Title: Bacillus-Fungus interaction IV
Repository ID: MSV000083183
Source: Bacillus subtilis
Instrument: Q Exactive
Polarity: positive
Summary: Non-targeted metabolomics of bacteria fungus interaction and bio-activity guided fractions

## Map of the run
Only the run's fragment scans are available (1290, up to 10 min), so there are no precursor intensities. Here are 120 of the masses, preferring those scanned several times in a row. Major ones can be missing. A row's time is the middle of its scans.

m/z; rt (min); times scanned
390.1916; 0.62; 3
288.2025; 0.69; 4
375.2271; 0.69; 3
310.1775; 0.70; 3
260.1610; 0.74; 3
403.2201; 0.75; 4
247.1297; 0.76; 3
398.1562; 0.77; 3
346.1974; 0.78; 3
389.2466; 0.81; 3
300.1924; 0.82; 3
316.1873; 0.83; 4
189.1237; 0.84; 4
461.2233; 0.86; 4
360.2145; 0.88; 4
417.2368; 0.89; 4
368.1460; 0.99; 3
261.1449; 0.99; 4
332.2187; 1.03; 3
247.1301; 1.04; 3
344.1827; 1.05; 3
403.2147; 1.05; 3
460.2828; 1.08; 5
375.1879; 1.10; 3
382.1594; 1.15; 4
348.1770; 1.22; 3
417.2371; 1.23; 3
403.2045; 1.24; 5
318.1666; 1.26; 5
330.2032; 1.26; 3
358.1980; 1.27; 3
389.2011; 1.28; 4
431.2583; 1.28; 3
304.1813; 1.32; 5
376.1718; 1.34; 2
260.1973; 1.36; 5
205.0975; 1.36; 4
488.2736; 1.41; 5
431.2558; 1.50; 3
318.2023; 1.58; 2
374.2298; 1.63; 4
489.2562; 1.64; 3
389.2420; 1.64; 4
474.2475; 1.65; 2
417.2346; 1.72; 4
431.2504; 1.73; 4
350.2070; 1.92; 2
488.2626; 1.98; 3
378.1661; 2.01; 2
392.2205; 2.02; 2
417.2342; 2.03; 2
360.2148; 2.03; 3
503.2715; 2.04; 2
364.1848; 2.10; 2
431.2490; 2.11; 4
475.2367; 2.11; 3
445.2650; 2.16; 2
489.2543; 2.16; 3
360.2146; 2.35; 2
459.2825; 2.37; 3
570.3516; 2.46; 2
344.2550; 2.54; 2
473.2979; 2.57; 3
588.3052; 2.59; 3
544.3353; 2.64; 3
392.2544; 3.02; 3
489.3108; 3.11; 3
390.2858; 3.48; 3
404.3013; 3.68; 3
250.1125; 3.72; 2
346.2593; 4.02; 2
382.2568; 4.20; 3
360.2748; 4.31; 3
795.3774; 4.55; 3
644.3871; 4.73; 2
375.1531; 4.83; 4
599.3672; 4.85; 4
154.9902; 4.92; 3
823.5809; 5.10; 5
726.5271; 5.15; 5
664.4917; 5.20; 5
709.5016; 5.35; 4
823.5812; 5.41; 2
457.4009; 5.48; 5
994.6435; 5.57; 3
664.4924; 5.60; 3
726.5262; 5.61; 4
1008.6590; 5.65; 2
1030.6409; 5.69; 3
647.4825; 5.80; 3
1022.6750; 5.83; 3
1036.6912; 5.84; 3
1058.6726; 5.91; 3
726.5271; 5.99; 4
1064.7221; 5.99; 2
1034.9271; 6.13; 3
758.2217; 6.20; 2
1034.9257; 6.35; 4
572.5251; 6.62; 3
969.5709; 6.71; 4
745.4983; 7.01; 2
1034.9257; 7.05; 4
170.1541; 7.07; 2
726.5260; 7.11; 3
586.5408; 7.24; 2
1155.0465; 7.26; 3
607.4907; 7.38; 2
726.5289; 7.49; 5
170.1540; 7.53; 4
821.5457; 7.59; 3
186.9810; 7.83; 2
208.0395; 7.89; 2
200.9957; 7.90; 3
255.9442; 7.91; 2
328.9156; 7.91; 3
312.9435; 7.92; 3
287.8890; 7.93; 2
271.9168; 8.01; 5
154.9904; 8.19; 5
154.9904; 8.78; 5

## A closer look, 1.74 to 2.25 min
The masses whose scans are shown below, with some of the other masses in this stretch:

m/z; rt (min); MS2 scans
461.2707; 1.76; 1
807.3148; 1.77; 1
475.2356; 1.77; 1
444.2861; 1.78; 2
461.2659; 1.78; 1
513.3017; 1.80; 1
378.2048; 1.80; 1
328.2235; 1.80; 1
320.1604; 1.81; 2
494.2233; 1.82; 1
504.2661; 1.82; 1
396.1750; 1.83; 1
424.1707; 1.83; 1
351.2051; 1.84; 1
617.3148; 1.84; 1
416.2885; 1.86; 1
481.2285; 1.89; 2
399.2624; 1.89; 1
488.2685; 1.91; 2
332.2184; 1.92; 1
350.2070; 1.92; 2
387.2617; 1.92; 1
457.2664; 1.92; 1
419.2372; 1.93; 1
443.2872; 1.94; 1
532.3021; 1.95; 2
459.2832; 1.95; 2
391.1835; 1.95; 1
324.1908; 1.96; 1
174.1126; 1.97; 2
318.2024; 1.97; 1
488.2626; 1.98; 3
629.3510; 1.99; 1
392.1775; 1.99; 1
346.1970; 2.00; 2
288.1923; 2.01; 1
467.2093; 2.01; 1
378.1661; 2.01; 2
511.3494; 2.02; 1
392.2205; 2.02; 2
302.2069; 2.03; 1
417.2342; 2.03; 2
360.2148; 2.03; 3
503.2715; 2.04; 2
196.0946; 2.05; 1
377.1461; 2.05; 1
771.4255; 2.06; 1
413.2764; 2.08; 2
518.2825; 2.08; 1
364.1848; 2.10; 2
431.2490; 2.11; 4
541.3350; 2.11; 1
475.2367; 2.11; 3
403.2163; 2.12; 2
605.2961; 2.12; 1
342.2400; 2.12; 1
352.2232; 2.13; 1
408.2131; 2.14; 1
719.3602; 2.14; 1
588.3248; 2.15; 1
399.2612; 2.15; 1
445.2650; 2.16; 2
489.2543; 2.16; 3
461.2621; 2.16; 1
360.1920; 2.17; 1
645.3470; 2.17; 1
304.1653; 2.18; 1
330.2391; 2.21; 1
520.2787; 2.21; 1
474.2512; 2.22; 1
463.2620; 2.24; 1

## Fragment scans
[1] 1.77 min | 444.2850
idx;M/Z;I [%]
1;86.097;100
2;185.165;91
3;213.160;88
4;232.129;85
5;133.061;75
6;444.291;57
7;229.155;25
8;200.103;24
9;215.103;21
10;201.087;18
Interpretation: By mass alone: 86.097 C5H12N+. Formula candidates: C25H38N3O4+ 0.10.

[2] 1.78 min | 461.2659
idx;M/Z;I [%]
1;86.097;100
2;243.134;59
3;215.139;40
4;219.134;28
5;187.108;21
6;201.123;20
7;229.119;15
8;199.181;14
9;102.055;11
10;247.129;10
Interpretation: Formula candidates: C25H37N2O6+ 0.66. Top candidate: [M+H]+ of C25H36N2O6. If C25H37N2O6+: assigned product ions: 247.129 C10H19N2O5+, 243.134 C11H19N2O4+, 229.119 C10H17N2O4+, 219.134 C9H19N2O4+, 215.139 C10H19N2O3+, 201.123 C9H17N2O3+, 199.181 C11H23N2O+, 187.108 C8H15N2O3+, 102.055 C4H8NO2+, 86.097 C5H12N+.

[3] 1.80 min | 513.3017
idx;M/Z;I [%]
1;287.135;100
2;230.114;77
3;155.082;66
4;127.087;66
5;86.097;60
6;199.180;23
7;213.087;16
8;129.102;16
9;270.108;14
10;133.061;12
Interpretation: By mass alone: 155.082 C7H11N2O2+, 127.087 C6H11N2O+, 86.097 C5H12N+.

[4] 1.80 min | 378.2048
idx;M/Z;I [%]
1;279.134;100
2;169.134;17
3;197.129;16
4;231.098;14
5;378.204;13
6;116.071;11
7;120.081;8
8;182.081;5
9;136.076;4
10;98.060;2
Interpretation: [M+H]+ of C19H27N3O5; a weak lead is Val-Pro-Tyr, CC(C)C(N)C(=O)N1CCCC1C(=O)NC(Cc1ccc(O)cc1)C(=O)O or something close to it. Class: Carboxylic acids and derivatives.
Peak assignments:
  116.071 C5H10NO2+
  120.081 C8H10N+
  169.134 C9H17N2O+
  182.081 C9H12NO3+
  197.129 C10H17N2O2+
  231.098 C9H15N2O5+
  279.134 C14H19N2O4+ (loss of C5H9NO)
  378.204 C19H28N3O5+ (precursor)

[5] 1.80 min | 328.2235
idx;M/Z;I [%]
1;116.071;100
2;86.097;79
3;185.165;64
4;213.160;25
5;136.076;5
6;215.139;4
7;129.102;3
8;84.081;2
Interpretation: C16H30N3O4+; most likely C16H29N3O4 as [M+H]+. No structure assigned. Class: Carboxylic acids and derivatives.
Ranked candidates for C16H29N3O4 [M+H]+:
  Ile-Val-Pro, CCC(C)C(N)C(=O)NC(C(=O)N1CCCC1C(=O)O)C(C)C: 0.10
  Val-Ile-Pro, CCC(C)C(NC(=O)C(N)C(C)C)C(=O)N1CCCC1C(=O)O: 0.08
  Leu-Val-Pro, CC(C)CC(N)C(=O)NC(C(=O)N1CCCC1C(=O)O)C(C)C: 0.06
  Val-Leu-Pro, CC(C)CC(NC(=O)C(N)C(C)C)C(=O)N1CCCC1C(=O)O: 0.04
  other: 0.72
Peak assignments:
  86.097 C5H12N+
  116.071 C5H10NO2+
  136.076 C8H10NO+
  185.165 C10H21N2O+
  213.160 C11H21N2O2+

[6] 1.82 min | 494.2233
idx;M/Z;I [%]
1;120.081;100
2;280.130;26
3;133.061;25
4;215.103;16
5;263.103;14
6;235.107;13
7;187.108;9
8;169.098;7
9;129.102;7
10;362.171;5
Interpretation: C22H32N5O8+; most likely C22H31N5O8 as [M+H]+. No structure assigned. Class: Polypeptides.
Peak assignments:
  120.081 C8H10N+
  129.102 C6H13N2O+
  133.061 C4H9N2O3+
  169.098 C8H13N2O2+
  187.108 C8H15N2O3+
  215.103 C9H15N2O4+
  235.107 C12H15N2O3+
  263.103 C13H15N2O4+
  280.130 C13H18N3O4+
  362.171 C18H24N3O5+

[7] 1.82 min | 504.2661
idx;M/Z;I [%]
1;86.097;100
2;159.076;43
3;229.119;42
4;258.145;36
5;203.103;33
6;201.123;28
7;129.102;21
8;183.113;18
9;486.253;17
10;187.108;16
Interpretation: C21H38N5O9+; most likely C21H37N5O9 as [M+H]+. No structure assigned. A better scan would help confirm this.
Peak assignments:
  86.097 C5H12N+
  129.102 C6H13N2O+
  159.076 C6H11N2O3+
  183.113 C9H15N2O2+
  187.108 C8H15N2O3+
  201.123 C9H17N2O3+
  203.103 C8H15N2O4+
  229.119 C10H17N2O4+
  258.145 C11H20N3O4+

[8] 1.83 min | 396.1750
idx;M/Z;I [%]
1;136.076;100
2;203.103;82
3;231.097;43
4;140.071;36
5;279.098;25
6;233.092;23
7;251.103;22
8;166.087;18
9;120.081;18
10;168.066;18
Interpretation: C18H26N3O7+; most likely C18H25N3O7 as [M+H]+. No structure assigned.
Peak assignments:
  120.081 C8H10N+
  136.076 C8H10NO+
  140.071 C7H10NO2+
  166.087 C9H12NO2+
  168.066 C8H10NO3+
  203.103 C8H15N2O4+
  231.097 C9H15N2O5+
  233.092 C12H13N2O3+
  251.103 C12H15N2O4+
  279.098 C13H15N2O5+

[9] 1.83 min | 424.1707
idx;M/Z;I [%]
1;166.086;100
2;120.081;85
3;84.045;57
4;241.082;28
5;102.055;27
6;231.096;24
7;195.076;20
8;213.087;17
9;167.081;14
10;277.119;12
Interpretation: [M+H]+ of C19H25N3O8; a weak lead is Glu-Glu-Phe, NC(CCC(=O)O)C(=O)NC(CCC(=O)O)C(=O)NC(Cc1ccccc1)C(=O)O or something close to it. Class: Polypeptides.
Peak assignments:
  84.045 C4H6NO+
  102.055 C4H8NO2+
  120.081 C8H10N+
  166.086 C9H12NO2+
  167.081 C8H11N2O2+
  195.076 C9H11N2O3+
  213.087 C9H13N2O4+
  241.082 C10H13N2O5+
  277.119 C14H17N2O4+

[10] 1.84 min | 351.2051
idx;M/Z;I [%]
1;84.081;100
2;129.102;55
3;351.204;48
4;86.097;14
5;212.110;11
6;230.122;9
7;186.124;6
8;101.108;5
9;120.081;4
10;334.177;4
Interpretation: [M+H]+ of C17H26N4O4; probably Lys-Gly-Phe, NCCCCC(N)C(=O)NCC(=O)NC(Cc1ccccc1)C(=O)O or a near isomer. Class: Polypeptides.
Peak assignments:
  84.081 C5H10N+
  86.097 C5H12N+
  101.108 C5H13N2+
  129.102 C6H13N2O+
  186.124 C8H16N3O2+
  351.204 C17H27N4O4+ (precursor)

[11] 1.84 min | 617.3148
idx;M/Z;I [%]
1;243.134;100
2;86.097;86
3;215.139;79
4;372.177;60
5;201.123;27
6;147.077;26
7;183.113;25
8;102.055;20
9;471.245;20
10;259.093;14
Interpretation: C26H45N6O11+; most likely C26H44N6O11 as [M+H]+. No structure assigned. Class: Polypeptides.
Peak assignments:
  86.097 C5H12N+
  102.055 C4H8NO2+
  147.077 C5H11N2O3+
  183.113 C9H15N2O2+
  201.123 C9H17N2O3+
  215.139 C10H19N2O3+
  243.134 C11H19N2O4+
  259.093 C10H15N2O6+
  372.177 C16H26N3O7+
  471.245 C21H35N4O8+

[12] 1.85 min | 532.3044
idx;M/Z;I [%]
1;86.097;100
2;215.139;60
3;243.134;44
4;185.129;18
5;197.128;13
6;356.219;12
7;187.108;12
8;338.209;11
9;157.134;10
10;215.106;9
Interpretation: By mass alone: 157.134 C8H17N2O+, 86.097 C5H12N+.

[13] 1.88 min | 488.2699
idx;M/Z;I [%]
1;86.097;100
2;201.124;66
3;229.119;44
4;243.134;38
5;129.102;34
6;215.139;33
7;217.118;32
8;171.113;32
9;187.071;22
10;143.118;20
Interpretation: C21H38N5O8+; most likely C21H37N5O8 as [M+H]+. No structure assigned.
Peak assignments:
  86.097 C5H12N+
  129.102 C6H13N2O+
  143.118 C7H15N2O+
  171.113 C8H15N2O2+
  187.071 C7H11N2O4+
  201.124 C9H17N2O3+
  215.139 C10H19N2O3+
  217.118 C9H17N2O4+
  229.119 C10H17N2O4+
  243.134 C11H19N2O4+

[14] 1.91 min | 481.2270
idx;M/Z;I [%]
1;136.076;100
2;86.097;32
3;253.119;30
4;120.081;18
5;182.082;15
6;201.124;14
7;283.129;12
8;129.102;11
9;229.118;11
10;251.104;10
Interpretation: C22H33N4O8+; most likely C22H32N4O8 as [M+H]+. No structure assigned. Class: Polypeptides.
Peak assignments:
  86.097 C5H12N+
  120.081 C8H10N+
  129.102 C6H13N2O+
  136.076 C8H10NO+
  182.082 C9H12NO3+
  201.124 C9H17N2O3+
  229.118 C10H17N2O4+
  251.104 C12H15N2O4+
  253.119 C12H17N2O4+
  283.129 C13H19N2O5+

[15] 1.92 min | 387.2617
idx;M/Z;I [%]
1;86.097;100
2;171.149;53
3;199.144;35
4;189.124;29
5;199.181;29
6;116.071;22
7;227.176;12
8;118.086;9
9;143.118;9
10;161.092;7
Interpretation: C18H35N4O5+; most likely C18H34N4O5 as [M+H]+. No structure assigned. Class: Polypeptides.
Peak assignments:
  86.097 C5H12N+
  116.071 C5H10NO2+
  118.086 C5H12NO2+
  143.118 C7H15N2O+
  161.092 C6H13N2O3+
  171.149 C9H19N2O+
  189.124 C8H17N2O3+
  199.144 C10H19N2O2+
  199.181 C11H23N2O+
  227.176 C12H23N2O2+

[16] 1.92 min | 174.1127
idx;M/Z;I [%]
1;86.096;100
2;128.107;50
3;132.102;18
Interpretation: [M+H]+ of C8H15NO3; a weak lead is N-acetyl-l-leucine, CC(=O)NC(CC(C)C)C(=O)O or something close to it. Class: Carboxylic acids and derivatives.
Peak assignments:
  86.096 C5H12N+ (loss of C3H4O3)
  128.107 C7H14NO+ (loss of CH2O2)
  132.102 C6H14NO2+ (loss of C2H2O)

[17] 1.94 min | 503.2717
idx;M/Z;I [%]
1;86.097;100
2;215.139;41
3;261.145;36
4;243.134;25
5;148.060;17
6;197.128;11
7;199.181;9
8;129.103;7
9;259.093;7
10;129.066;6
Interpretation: C22H39N4O9+; most likely C22H38N4O9 as [M+H]+. No structure assigned. Class: Polypeptides.
Peak assignments:
  86.097 C5H12N+
  129.066 C5H9N2O2+
  129.103 C6H13N2O+
  148.060 C5H10NO4+
  197.128 C10H17N2O2+
  199.181 C11H23N2O+
  215.139 C10H19N2O3+
  243.134 C11H19N2O4+
  259.093 C10H15N2O6+
  261.145 C11H21N2O5+

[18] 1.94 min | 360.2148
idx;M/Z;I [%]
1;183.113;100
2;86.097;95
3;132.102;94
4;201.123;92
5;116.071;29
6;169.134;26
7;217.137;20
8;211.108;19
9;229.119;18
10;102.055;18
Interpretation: [M+H]+ of C16H29N3O6; a weak lead is Glu-Val-Leu, CC(C)CC(NC(=O)C(NC(=O)C(N)CCC(=O)O)C(C)C)C(=O)O or something close to it.
Ranked candidates for C16H29N3O6 [M+H]+:
  Glu-Val-Leu, CC(C)CC(NC(=O)C(NC(=O)C(N)CCC(=O)O)C(C)C)C(=O)O: 0.36
  Glu-Val-Ile, CCC(C)C(NC(=O)C(NC(=O)C(N)CCC(=O)O)C(C)C)C(=O)O: 0.05
  other: 0.59
Peak assignments:
  86.097 C5H12N+
  102.055 C4H8NO2+
  116.071 C5H10NO2+
  132.102 C6H14NO2+
  169.134 C9H17N2O+
  183.113 C9H15N2O2+
  201.123 C9H17N2O3+
  211.108 C10H15N2O3+
  229.119 C10H17N2O4+

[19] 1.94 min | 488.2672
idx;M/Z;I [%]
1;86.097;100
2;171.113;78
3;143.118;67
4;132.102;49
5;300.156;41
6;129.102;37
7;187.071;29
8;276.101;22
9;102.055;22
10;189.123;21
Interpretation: By mass alone: 171.113 C8H15N2O2+, 143.118 C7H15N2O+, 132.102 C6H14NO2+, 129.102 C6H13N2O+, 102.055 C4H8NO2+, 86.097 C5H12N+.

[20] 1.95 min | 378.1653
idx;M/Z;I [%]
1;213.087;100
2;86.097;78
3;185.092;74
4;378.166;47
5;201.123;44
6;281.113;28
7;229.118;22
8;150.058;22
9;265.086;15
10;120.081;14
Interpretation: Ion formula probably C18H24N3O6+.
Ranked candidates for C18H23N3O6 [M+H]+:
  Pro-Asp-Phe, O=C(O)CC(NC(=O)C1CCCN1)C(=O)NC(Cc1ccccc1)C(=O)O: 0.41
  other: 0.59
Peak assignments:
  86.097 C5H12N+
  120.081 C8H10N+
  185.092 C8H13N2O3+
  201.123 C9H17N2O3+
  213.087 C9H13N2O4+
  229.118 C10H17N2O4+
  265.086 C17H13O3+
  281.113 C13H17N2O5+ (loss of C5H7NO)
  378.166 C18H24N3O6+ (precursor)

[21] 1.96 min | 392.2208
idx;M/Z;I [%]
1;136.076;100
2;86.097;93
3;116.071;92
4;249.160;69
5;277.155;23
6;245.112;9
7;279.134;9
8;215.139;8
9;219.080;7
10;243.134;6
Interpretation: C20H30N3O5+; most likely C20H29N3O5 as [M+H]+. No structure assigned. Class: Carboxylic acids and derivatives.
Ranked candidates for C20H29N3O5 [M+H]+:
  Leu-Tyr-Pro, CC(C)CC(N)C(=O)NC(Cc1ccc(O)cc1)C(=O)N1CCCC1C(=O)O: 0.20
  Ile-Tyr-Pro, CCC(C)C(N)C(=O)NC(Cc1ccc(O)cc1)C(=O)N1CCCC1C(=O)O: 0.11
  other: 0.69
Peak assignments:
  86.097 C5H12N+
  116.071 C5H10NO2+
  136.076 C8H10NO+
  215.139 C10H19N2O3+
  243.134 C11H19N2O4+
  249.160 C14H21N2O2+
  277.155 C15H21N2O3+
  279.134 C14H19N2O4+

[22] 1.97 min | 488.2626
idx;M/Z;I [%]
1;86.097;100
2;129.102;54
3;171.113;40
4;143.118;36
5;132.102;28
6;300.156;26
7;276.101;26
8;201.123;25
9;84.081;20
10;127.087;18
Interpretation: By mass alone: 171.113 C8H15N2O2+, 143.118 C7H15N2O+, 132.102 C6H14NO2+, 129.102 C6H13N2O+, 127.087 C6H11N2O+, 86.097 C5H12N+, 84.081 C5H10N+.

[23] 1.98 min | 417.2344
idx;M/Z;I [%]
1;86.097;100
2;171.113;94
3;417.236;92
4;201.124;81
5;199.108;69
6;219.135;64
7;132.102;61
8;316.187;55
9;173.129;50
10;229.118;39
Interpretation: C18H33N4O7+; most likely C18H32N4O7 as [M+H]+. No structure assigned.
Peak assignments:
  86.097 C5H12N+
  132.102 C6H14NO2+
  171.113 C8H15N2O2+
  173.129 C8H17N2O2+
  199.108 C9H15N2O3+
  201.124 C9H17N2O3+
  219.135 C9H19N2O4+
  229.118 C10H17N2O4+
  316.187 C14H26N3O5+
  417.236 C18H33N4O7+ (precursor)

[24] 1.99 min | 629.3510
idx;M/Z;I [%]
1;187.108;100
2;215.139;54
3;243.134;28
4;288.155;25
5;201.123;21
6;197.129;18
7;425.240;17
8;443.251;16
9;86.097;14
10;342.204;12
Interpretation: C28H49N6O10+; most likely C28H48N6O10 as [M+H]+. No structure assigned.
Peak assignments:
  86.097 C5H12N+
  187.108 C8H15N2O3+
  197.129 C10H17N2O2+
  201.123 C9H17N2O3+
  215.139 C10H19N2O3+
  243.134 C11H19N2O4+
  288.155 C12H22N3O5+
  443.251 C20H35N4O7+

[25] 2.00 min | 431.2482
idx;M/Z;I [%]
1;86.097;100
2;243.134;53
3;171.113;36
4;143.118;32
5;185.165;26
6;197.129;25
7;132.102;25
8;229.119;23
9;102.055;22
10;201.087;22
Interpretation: C19H35N4O7+; most likely C19H34N4O7 as [M+H]+. No structure assigned. Class: Polypeptides. A better scan would help confirm this.
Peak assignments:
  86.097 C5H12N+
  102.055 C4H8NO2+
  132.102 C6H14NO2+
  143.118 C7H15N2O+
  171.113 C8H15N2O2+
  185.165 C10H21N2O+
  197.129 C10H17N2O2+
  201.087 C8H13N2O4+
  229.119 C10H17N2O4+
  243.134 C11H19N2O4+

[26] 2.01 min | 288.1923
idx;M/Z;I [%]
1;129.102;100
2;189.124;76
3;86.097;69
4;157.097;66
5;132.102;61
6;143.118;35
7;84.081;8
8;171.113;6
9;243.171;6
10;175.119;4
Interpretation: C13H26N3O4+; most likely C13H25N3O4 as [M+H]+. No structure assigned. Class: Polypeptides.
Ranked candidates for C13H25N3O4 [M+H]+:
  Val-Gly-Leu, CC(C)CC(NC(=O)CNC(=O)C(N)C(C)C)C(=O)O: 0.23
  Val-Gly-Ile, CCC(C)C(NC(=O)CNC(=O)C(N)C(C)C)C(=O)O: 0.16
  other: 0.61
Peak assignments:
  84.081 C5H10N+
  86.097 C5H12N+
  129.102 C6H13N2O+
  132.102 C6H14NO2+
  143.118 C7H15N2O+
  157.097 C7H13N2O2+
  171.113 C8H15N2O2+
  189.124 C8H17N2O3+ (loss of C5H9NO)
  243.171 C12H23N2O3+ (loss of CH3NO)

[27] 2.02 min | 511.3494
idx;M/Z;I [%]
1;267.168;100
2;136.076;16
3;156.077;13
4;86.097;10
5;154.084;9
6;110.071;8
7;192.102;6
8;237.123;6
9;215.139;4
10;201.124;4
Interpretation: By mass alone: 156.077 C6H10N3O2+, 136.076 C8H10NO+, 110.071 C5H8N3+, 86.097 C5H12N+. Formula candidates: C26H47N4O6+ 0.20.

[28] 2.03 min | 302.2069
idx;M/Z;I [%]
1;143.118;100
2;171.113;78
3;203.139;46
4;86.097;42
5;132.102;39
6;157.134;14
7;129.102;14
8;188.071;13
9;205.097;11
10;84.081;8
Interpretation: C14H28N3O4+; most likely C14H27N3O4 as [M+H]+. No structure assigned.
Ranked candidates for C14H27N3O4 [M+H]+:
  Ala-Val-Leu, CC(C)CC(NC(=O)C(NC(=O)C(C)N)C(C)C)C(=O)O: 0.09
  Ala-Val-Ile, CCC(C)C(NC(=O)C(NC(=O)C(C)N)C(C)C)C(=O)O: 0.06
  other: 0.85
Peak assignments:
  84.081 C5H10N+
  86.097 C5H12N+
  129.102 C6H13N2O+
  132.102 C6H14NO2+
  143.118 C7H15N2O+
  157.134 C8H17N2O+
  171.113 C8H15N2O2+
  203.139 C9H19N2O3+ (loss of C5H9NO)

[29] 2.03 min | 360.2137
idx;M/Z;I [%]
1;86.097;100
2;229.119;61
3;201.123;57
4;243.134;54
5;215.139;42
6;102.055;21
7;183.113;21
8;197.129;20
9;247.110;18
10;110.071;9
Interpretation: C16H30N3O6+; most likely C16H29N3O6 as [M+H]+. No structure assigned.
Peak assignments:
  86.097 C5H12N+
  102.055 C4H8NO2+
  110.071 C5H8N3+
  183.113 C9H15N2O2+
  197.129 C10H17N2O2+
  201.123 C9H17N2O3+
  215.139 C10H19N2O3+
  229.119 C10H17N2O4+
  243.134 C11H19N2O4+

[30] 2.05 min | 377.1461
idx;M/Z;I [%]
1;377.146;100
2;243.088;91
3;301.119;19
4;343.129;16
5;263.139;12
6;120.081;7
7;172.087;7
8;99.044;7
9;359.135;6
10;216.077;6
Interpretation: Formula C17H20N4O6, ion [M+H]+. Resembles Riboflavin (c1(C)cc2c(cc1C)nc1c(=O)[nH]c(=O)nc-1n2CC(O)C(O)C(O)CO) but not peak for peak; possibly an isomer. Compound class: Pteridines and derivatives.
Peak assignments:
  99.044 C5H7O2+
  172.087 C10H10N3+
  216.077 C11H10N3O2+
  243.088 C12H11N4O2+
  359.135 C17H19N4O5+ (loss of H2O)
  377.146 C17H21N4O6+ (precursor)

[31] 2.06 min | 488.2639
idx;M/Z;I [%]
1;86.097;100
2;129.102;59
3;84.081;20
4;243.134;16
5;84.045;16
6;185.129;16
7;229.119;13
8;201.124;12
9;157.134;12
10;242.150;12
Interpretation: By mass alone: 157.134 C8H17N2O+, 129.102 C6H13N2O+, 86.097 C5H12N+, 84.081 C5H10N+, 84.045 C4H6NO+.

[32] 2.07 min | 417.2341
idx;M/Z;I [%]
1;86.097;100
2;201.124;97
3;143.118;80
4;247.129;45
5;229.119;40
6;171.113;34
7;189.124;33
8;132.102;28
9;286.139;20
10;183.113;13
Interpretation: C18H33N4O7+; most likely C18H32N4O7 as [M+H]+. No structure assigned. Class: Polypeptides.
Peak assignments:
  86.097 C5H12N+
  132.102 C6H14NO2+
  143.118 C7H15N2O+
  171.113 C8H15N2O2+
  183.113 C9H15N2O2+
  189.124 C8H17N2O3+
  201.124 C9H17N2O3+
  229.119 C10H17N2O4+
  247.129 C10H19N2O5+
  286.139 C12H20N3O5+

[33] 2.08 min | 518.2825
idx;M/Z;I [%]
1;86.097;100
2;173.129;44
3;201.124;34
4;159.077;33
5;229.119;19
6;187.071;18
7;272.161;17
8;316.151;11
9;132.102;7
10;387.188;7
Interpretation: C22H40N5O9+; most likely C22H39N5O9 as [M+H]+. No structure assigned.
Peak assignments:
  86.097 C5H12N+
  132.102 C6H14NO2+
  159.077 C6H11N2O3+
  173.129 C8H17N2O2+
  187.071 C7H11N2O4+
  201.124 C9H17N2O3+
  229.119 C10H17N2O4+
  272.161 C12H22N3O4+
  316.151 C13H22N3O6+
  387.188 C16H27N4O7+

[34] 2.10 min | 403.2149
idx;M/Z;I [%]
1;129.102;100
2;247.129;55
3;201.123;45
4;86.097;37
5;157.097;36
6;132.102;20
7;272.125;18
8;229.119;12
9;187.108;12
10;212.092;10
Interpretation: By mass alone: 157.097 C7H13N2O2+, 132.102 C6H14NO2+, 129.102 C6H13N2O+, 86.097 C5H12N+.

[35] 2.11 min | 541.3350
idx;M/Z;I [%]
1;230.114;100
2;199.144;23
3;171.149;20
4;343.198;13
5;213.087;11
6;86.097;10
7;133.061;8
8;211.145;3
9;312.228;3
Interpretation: C25H45N6O7+; most likely C25H44N6O7 as [M+H]+. No structure assigned.
Peak assignments:
  86.097 C5H12N+
  133.061 C4H9N2O3+
  171.149 C9H19N2O+
  199.144 C10H19N2O2+
  213.087 C9H13N2O4+
  230.114 C9H16N3O4+
  343.198 C15H27N4O5+

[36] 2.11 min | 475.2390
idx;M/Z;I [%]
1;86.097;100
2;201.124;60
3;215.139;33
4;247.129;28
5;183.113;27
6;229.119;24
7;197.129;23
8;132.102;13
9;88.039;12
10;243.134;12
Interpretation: C20H35N4O9+; most likely C20H34N4O9 as [M+H]+. No structure assigned. Class: Polypeptides. A better scan would help confirm this.
Peak assignments:
  86.097 C5H12N+
  88.039 C3H6NO2+
  132.102 C6H14NO2+
  183.113 C9H15N2O2+
  197.129 C10H17N2O2+
  201.124 C9H17N2O3+
  215.139 C10H19N2O3+
  229.119 C10H17N2O4+
  243.134 C11H19N2O4+
  247.129 C10H19N2O5+

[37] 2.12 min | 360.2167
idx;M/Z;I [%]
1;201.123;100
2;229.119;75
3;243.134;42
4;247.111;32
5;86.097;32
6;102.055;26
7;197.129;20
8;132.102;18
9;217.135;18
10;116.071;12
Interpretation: Ion formula probably C21H30NO4+. The call may need more than this one scan. Some main peaks are unassigned, so the spectrum may be mixed.

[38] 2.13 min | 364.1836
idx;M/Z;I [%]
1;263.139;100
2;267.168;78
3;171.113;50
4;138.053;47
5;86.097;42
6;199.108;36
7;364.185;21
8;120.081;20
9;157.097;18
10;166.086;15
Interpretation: By mass alone: 171.113 C8H15N2O2+, 157.097 C7H13N2O2+, 120.081 C8H10N+, 86.097 C5H12N+.

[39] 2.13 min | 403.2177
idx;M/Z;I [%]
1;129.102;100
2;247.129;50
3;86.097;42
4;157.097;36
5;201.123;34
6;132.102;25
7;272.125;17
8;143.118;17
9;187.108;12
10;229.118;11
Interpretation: C17H31N4O7+; most likely C17H30N4O7 as [M+H]+. No structure assigned. Class: Polypeptides.
Peak assignments:
  86.097 C5H12N+
  129.102 C6H13N2O+
  132.102 C6H14NO2+
  143.118 C7H15N2O+
  157.097 C7H13N2O2+
  187.108 C8H15N2O3+
  201.123 C9H17N2O3+
  229.118 C10H17N2O4+
  247.129 C10H19N2O5+
  272.125 C11H18N3O5+

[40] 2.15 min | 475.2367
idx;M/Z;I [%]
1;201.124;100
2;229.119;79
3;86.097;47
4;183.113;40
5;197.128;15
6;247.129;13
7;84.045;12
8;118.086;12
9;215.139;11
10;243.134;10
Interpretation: By mass alone: 118.086 C5H12NO2+, 86.097 C5H12N+, 84.045 C4H6NO+.

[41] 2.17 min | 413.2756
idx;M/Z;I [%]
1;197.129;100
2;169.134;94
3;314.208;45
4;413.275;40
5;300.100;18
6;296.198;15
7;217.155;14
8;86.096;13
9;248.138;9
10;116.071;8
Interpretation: C20H37N4O5+; most likely C20H36N4O5 as [M+H]+. No structure assigned. Class: Polypeptides.
Ranked candidates for C20H36N4O5 [M+H]+:
  CC(C)C(NC(=O)C(NC(=O)C(NC(=O)C1CCCN1)C(C)C)C(C)C)C(=O)O (in silico): 0.19
  other: 0.81
Peak assignments:
  86.096 C5H12N+
  116.071 C5H10NO2+
  169.134 C9H17N2O+
  197.129 C10H17N2O2+
  217.155 C10H21N2O3+
  296.198 C15H26N3O3+
  314.208 C15H28N3O4+ (loss of C5H9NO)
  413.275 C20H37N4O5+ (precursor)

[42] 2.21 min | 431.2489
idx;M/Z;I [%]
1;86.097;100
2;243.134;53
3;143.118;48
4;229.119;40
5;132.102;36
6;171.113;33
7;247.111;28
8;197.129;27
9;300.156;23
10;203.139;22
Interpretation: C19H35N4O7+; most likely C19H34N4O7 as [M+H]+. No structure assigned.
Peak assignments:
  86.097 C5H12N+
  132.102 C6H14NO2+
  143.118 C7H15N2O+
  171.113 C8H15N2O2+
  197.129 C10H17N2O2+
  203.139 C9H19N2O3+
  229.119 C10H17N2O4+
  243.134 C11H19N2O4+
  300.156 C13H22N3O5+

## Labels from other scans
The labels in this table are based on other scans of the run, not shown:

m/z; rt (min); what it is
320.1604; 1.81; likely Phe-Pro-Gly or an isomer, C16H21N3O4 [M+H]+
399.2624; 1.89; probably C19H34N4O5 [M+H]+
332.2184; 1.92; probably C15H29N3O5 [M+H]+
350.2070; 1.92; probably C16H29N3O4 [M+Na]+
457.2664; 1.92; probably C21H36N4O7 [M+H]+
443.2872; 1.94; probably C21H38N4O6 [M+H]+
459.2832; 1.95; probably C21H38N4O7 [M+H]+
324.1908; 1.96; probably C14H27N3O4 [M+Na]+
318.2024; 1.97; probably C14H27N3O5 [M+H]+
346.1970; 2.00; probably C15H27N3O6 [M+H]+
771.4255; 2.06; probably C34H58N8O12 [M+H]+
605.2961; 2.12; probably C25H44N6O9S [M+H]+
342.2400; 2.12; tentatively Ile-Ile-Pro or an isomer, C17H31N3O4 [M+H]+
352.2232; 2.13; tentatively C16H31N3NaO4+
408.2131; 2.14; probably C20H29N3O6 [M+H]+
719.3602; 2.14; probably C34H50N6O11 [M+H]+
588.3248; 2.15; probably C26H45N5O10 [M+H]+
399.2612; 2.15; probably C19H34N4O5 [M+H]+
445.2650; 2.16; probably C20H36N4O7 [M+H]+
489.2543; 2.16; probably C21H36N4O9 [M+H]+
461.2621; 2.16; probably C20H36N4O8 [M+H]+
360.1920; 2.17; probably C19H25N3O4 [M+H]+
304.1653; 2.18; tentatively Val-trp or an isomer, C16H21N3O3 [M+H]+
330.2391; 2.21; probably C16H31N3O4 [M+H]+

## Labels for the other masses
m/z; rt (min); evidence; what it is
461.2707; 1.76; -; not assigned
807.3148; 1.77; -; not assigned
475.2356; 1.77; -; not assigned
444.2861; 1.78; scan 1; not assigned
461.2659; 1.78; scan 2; not assigned
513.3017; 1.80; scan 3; not assigned
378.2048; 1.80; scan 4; tentatively Val-Pro-Tyr or an isomer, C19H27N3O5 [M+H]+
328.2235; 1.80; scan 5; probably C16H29N3O4 [M+H]+
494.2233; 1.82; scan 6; probably C22H31N5O8 [M+H]+
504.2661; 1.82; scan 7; probably C21H37N5O9 [M+H]+
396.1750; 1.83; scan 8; probably C18H25N3O7 [M+H]+
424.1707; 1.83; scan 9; tentatively Glu-Glu-Phe or an isomer, C19H25N3O8 [M+H]+
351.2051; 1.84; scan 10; likely Lys-Gly-Phe or an isomer, C17H26N4O4 [M+H]+
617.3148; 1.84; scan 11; probably C26H44N6O11 [M+H]+
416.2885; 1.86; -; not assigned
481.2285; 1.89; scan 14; probably C22H32N4O8 [M+H]+
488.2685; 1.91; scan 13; probably C21H37N5O8 [M+H]+
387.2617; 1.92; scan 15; probably C18H34N4O5 [M+H]+
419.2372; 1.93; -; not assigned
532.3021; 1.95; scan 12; not assigned
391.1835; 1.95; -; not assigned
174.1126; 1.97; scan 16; tentatively N-acetyl-l-leucine or an isomer, C8H15NO3 [M+H]+
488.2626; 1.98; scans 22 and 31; not assigned
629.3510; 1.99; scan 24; probably C28H48N6O10 [M+H]+
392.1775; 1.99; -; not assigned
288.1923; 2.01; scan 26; probably C13H25N3O4 [M+H]+
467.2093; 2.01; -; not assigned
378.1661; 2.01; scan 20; tentatively C18H24N3O6+
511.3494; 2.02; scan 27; not assigned
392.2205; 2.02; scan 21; probably C20H29N3O5 [M+H]+
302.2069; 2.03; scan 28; probably C14H27N3O4 [M+H]+
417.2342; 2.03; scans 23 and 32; probably C18H32N4O7 [M+H]+
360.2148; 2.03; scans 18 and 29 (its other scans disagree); tentatively Glu-Val-Leu or an isomer, C16H29N3O6 [M+H]+
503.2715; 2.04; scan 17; probably C22H38N4O9 [M+H]+
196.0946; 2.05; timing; probably [M+Na]+ of the molecule that gives 174.1126 (tentatively N-acetyl-l-leucine or an isomer)
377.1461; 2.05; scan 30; tentatively Riboflavin or an isomer, C17H20N4O6 [M+H]+
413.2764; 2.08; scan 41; probably C20H36N4O5 [M+H]+
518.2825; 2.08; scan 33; probably C22H39N5O9 [M+H]+
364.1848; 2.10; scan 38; not assigned
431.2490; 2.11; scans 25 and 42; probably C19H34N4O7 [M+H]+
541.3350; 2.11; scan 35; probably C25H44N6O7 [M+H]+
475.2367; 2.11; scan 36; probably C20H34N4O9 [M+H]+
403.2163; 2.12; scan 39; probably C17H30N4O7 [M+H]+
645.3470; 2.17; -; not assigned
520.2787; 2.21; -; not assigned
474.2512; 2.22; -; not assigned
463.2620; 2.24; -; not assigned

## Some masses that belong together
- At 1.97 min, 2 masses probably come from one molecule, tentatively N-acetyl-l-leucine or an isomer (C8H15NO3): 174.1126 [M+H]+ and 196.0946 [M+Na]+.